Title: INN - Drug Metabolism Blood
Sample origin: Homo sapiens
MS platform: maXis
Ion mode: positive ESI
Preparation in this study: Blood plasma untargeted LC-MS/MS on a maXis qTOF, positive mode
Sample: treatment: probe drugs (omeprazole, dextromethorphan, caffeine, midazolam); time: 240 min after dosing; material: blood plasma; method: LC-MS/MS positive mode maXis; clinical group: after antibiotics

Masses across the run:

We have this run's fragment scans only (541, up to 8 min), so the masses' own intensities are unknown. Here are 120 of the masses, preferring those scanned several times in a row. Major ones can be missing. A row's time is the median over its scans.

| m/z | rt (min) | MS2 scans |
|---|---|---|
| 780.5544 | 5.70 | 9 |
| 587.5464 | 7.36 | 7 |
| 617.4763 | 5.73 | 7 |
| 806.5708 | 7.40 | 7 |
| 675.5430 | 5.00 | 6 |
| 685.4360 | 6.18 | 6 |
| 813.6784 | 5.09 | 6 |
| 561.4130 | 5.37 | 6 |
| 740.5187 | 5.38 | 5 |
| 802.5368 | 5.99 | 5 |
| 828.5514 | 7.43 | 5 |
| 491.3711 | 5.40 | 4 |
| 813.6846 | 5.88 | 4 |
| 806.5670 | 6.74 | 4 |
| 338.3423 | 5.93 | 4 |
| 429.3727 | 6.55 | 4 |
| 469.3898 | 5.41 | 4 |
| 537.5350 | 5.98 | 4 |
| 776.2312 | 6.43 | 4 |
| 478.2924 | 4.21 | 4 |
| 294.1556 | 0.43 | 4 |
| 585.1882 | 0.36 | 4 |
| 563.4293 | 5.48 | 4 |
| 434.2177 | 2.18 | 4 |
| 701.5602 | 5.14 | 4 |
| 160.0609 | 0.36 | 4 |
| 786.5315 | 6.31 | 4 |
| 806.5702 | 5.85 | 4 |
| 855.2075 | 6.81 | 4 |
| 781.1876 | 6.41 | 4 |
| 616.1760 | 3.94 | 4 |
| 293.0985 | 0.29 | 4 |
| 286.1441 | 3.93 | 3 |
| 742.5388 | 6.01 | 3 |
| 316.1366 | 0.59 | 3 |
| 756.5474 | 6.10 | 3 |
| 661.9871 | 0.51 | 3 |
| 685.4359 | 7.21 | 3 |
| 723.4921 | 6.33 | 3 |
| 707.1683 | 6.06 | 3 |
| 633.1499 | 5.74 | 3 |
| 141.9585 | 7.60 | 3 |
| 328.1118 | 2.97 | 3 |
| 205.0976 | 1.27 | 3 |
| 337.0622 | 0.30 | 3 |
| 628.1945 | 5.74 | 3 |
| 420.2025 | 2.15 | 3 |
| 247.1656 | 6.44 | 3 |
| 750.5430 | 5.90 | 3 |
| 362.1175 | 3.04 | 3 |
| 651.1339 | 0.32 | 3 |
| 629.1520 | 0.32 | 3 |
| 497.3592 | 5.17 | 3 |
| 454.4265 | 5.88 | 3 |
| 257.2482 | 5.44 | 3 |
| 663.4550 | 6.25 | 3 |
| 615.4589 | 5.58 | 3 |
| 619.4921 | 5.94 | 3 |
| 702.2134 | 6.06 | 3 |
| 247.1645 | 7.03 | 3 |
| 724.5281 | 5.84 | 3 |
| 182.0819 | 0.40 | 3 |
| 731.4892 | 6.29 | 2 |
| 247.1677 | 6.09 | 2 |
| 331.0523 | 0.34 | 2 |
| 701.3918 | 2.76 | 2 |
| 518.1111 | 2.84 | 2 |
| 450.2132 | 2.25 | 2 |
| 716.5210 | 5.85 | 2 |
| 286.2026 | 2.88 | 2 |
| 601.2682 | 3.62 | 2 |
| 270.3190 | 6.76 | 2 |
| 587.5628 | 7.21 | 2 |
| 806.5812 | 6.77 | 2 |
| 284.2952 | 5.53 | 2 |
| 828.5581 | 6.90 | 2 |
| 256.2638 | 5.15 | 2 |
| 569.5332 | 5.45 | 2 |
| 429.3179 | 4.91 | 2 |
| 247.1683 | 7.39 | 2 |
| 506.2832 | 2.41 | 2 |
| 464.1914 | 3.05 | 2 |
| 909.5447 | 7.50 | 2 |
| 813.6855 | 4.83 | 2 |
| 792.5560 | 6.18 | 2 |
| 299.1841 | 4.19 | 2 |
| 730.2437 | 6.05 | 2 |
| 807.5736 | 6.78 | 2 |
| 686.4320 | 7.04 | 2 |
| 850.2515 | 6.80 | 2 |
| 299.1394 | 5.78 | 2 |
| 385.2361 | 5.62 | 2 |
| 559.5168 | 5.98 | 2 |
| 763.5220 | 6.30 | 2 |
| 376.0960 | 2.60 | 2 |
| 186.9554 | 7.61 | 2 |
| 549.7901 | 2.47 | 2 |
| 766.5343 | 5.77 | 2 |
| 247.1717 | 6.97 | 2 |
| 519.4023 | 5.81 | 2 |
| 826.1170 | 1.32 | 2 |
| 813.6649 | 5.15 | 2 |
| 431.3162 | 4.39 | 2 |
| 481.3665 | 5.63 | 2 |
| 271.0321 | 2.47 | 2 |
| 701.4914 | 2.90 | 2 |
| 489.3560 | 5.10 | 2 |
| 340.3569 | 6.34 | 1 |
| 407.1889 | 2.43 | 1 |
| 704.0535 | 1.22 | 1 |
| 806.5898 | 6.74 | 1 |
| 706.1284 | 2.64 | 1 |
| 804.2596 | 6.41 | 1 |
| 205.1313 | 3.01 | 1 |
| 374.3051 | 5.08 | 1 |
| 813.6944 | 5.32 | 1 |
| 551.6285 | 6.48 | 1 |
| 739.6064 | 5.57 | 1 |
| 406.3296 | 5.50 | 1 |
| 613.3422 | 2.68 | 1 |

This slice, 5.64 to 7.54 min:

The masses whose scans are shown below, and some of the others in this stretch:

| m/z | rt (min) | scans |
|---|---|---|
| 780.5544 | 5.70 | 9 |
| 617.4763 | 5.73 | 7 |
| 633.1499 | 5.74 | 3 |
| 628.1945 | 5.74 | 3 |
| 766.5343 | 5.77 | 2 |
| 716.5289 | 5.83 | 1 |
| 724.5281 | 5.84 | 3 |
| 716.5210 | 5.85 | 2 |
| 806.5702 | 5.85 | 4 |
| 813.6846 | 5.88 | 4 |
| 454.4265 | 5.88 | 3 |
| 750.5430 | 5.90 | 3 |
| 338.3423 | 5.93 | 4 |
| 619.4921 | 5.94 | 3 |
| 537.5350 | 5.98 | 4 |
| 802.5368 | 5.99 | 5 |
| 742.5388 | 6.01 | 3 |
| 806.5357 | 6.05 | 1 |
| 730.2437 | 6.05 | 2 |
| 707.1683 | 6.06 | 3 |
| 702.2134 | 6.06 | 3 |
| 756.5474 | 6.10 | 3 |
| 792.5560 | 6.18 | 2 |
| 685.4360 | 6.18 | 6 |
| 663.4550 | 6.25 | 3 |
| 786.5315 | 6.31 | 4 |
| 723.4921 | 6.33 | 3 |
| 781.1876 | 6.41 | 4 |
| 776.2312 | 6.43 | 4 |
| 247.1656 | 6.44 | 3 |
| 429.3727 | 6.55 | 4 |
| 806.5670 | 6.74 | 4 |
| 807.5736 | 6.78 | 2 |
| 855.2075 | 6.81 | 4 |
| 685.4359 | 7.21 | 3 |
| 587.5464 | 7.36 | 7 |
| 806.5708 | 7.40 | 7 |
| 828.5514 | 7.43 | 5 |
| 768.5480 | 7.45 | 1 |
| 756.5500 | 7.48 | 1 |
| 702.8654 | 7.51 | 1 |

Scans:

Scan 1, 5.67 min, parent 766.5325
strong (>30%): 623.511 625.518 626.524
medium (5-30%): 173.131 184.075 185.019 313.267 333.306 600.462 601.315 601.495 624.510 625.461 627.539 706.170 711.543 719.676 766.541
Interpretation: Best ion formula, uncertain: C43H77NO8P+. Estimated probability 0.75. Class: Glycerophospholipids.
Assigned peaks:
- 173.131 C13H17+
- 624.510 C37H71NO4P+
- 625.518 C41H69O4+
- 626.524 C37H73NO4P+
- 627.539 C41H71O4+
- 766.541 precursor

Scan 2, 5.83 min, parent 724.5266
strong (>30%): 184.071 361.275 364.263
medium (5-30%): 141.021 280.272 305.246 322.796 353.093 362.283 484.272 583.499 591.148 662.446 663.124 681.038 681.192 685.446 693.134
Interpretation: The ion is C41H75NO7P+. Estimated probability 0.94. Class: Glycerophospholipids.
Assigned peaks:
- 184.071 C5H15NO4P+
- 305.246 C20H33O2+
- 361.275 C23H37O3+

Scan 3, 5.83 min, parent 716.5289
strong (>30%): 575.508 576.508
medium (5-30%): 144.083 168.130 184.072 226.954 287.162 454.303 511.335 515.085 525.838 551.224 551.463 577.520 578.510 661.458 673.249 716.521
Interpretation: Best ion formula, uncertain: C39H75NO8P+. Estimated probability 0.75. Class: Glycerophospholipids.
Assigned peaks:
- 184.072 C5H15NO4P+
- 511.335 C25H52O8P+
- 575.508 C37H67O4+
- 576.508 C33H71NO4P+
- 577.520 C37H69O4+
- 716.521 precursor

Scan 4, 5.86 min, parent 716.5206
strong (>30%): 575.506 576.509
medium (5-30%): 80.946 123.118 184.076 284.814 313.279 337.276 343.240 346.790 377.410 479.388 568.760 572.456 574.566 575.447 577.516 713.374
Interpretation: The ion is C39H75NO8P+. Estimated probability 0.98. Class: Glycerophospholipids.
Assigned peaks:
- 123.118 C9H15+
- 337.276 C21H37O3+
- 479.388 C26H56O5P+
- 575.506 C37H67O4+

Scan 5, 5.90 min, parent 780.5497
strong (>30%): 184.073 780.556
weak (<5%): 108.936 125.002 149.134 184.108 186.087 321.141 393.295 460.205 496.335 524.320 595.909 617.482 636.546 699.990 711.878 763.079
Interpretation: phosphatidylcholine; PC 36:5; C44H78NO8P; [M+H]+. Sum composition; the individual chains are not resolved.
Assigned peaks:
- 184.073 C5H15NO4P+
- 780.556 precursor

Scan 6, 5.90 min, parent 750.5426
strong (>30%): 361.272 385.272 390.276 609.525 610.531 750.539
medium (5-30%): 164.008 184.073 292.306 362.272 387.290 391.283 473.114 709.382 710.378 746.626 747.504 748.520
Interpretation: The ion is C43H77NO7P+. Estimated probability 0.96.
Assigned peaks:
- 184.073 C5H15NO4P+
- 361.272 C23H37O3+
- 387.290 C25H39O3+
- 391.283 C24H39O4+
- 609.525 C41H69O3+
- 610.531 C37H73NO3P+
- 750.539 precursor

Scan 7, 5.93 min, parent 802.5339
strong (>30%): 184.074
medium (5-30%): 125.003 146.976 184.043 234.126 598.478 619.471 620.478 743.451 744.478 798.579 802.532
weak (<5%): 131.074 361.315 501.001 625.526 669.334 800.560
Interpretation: The ion is C44H78NNaO8P+. Another ion of the same compound would help confirm this. Estimated probability 0.98.

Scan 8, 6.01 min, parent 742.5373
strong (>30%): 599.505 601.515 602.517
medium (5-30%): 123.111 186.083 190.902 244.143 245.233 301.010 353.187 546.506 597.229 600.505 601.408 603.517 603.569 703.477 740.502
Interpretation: The ion is C41H77NO8P+. Estimated probability 0.98. Class: Glycerophospholipids.
Assigned peaks:
- 599.505 C39H67O4+
- 602.517 C38H68NO4+

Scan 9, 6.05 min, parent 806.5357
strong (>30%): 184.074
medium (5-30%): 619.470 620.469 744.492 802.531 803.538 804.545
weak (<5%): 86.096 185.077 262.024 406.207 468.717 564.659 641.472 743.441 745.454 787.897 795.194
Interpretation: Best ion formula, uncertain: C45H77NO9P+. Estimated probability 0.61. Class: Glycerophospholipids.
Assigned peaks:
- 86.096 C5H12N+
- 744.492 C43H71NO7P+ (loss of C2H6O2)

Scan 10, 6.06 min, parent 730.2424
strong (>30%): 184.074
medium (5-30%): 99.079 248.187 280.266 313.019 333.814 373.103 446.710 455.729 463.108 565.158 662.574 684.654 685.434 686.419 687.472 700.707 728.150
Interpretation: Ranked ion formulas (unconfirmed): C28H44NO21+ 0.13.

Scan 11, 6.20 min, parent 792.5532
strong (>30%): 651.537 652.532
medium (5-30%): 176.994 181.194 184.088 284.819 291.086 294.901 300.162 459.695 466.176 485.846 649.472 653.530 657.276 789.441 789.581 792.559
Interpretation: The ion is C45H79NO8P+. Estimated probability 0.96.
Assigned peaks:
- 176.994 C5H6O5P+
- 181.194 C13H25+
- 651.537 C43H71O4+
- 792.559 precursor

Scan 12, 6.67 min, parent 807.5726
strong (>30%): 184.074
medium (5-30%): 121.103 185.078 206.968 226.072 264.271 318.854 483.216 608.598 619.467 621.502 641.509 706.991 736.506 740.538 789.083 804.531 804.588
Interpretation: Best ion formula, uncertain: C45H80N2O8P+. A better scan would help confirm this. Estimated probability 0.57.
Assigned peaks:
- 206.968 C5H4O7P+
- 226.072 C10H12NO5+
- 264.271 C18H34N+
- 483.216 C24H36O8P+
- 736.506 C45H71NO5P+

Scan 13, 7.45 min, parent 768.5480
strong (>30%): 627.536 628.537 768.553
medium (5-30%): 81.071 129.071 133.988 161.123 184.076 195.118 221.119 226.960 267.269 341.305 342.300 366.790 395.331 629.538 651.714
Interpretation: Best ion formula, uncertain: C43H79NO8P+. Estimated probability 0.79. Class: Glycerophospholipids.
Assigned peaks:
- 81.071 C6H9+
- 129.071 C10H9+
- 184.076 C12H10NO+
- 195.118 C15H15+
- 267.269 C18H35O+
- 341.305 C21H41O3+
- 342.300 C20H40NO3+
- 627.536 C41H71O4+
- 768.553 precursor

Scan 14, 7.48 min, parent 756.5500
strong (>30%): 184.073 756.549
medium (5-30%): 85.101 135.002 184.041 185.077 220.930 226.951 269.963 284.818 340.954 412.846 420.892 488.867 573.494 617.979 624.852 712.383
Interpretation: Level 3: PC 34:3 | C42H78NO8P | [M+H]+.
Assigned peaks:
- 85.101 C6H13+
- 184.041 C11H6NO2+
- 184.073 C5H15NO4P+
- 573.494 C37H65O4+
- 756.549 precursor

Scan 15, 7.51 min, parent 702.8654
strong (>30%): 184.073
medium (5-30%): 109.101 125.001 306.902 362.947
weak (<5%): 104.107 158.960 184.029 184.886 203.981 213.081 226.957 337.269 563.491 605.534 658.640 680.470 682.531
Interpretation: Likely salt cluster ion. A better scan would help confirm this. Estimated probability 0.89.

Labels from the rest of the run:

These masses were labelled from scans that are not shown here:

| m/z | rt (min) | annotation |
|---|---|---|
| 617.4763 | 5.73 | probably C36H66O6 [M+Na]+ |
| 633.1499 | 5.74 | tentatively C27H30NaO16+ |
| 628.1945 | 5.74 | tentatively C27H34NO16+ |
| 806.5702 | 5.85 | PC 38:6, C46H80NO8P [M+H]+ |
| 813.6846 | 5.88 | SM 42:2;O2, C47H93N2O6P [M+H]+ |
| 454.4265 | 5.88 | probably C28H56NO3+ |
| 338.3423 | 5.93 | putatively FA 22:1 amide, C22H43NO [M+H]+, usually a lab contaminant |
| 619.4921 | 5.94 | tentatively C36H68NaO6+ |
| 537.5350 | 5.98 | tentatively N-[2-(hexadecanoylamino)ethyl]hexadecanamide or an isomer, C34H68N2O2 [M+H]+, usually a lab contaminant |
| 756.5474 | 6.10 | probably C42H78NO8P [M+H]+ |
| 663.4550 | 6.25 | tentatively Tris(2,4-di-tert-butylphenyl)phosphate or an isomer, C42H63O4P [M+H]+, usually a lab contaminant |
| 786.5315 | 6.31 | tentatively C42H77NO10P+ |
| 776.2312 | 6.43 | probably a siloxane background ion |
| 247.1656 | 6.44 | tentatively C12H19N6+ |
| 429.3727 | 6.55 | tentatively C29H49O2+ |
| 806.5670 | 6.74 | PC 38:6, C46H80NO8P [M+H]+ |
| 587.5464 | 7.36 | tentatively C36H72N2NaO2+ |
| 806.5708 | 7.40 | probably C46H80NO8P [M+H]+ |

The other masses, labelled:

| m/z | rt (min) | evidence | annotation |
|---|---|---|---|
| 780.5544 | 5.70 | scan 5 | PC 36:5, C44H78NO8P [M+H]+ |
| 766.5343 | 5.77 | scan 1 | tentatively C43H77NO8P+ |
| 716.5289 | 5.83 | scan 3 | tentatively C39H75NO8P+ |
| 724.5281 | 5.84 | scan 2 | C41H75NO7P+ |
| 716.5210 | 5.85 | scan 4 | C39H75NO8P+ |
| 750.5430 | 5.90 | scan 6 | C43H77NO7P+ |
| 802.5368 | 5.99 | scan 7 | probably C44H78NNaO8P+ |
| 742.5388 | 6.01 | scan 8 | C41H77NO8P+ |
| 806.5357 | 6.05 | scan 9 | tentatively C45H77NO9P+ |
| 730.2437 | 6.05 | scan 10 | unknown |
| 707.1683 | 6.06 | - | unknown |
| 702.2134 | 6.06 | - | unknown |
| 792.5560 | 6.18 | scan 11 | C45H79NO8P+ |
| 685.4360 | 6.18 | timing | probably [M+Na]+ of the molecule that gives 663.4550 (tentatively Tris(2,4-di-tert-butylphenyl)phosphate or an isomer), usually a lab contaminant |
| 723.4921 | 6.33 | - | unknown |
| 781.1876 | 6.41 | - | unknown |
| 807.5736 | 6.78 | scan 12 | tentatively C45H80N2O8P+ |
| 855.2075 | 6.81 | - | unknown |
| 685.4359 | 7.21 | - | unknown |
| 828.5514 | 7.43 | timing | probably [M+Na]+ of the molecule that gives 806.5708 (C46H80NO8P) |
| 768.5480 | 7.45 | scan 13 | tentatively C43H79NO8P+ |
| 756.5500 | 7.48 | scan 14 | PC 34:3, C42H78NO8P [M+H]+ |
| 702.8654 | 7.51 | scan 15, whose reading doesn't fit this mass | unknown |

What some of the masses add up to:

- At 6.25 min, 2 masses probably come from one molecule, tentatively Tris(2,4-di-tert-butylphenyl)phosphate or an isomer (C42H63O4P), usually a lab contaminant: 663.4550 [M+H]+ and 685.4360 [M+Na]+.
- At 7.40 min, 2 masses probably come from one molecule, C46H80NO8P: 806.5708 [M+H]+ and 828.5514 [M+Na]+.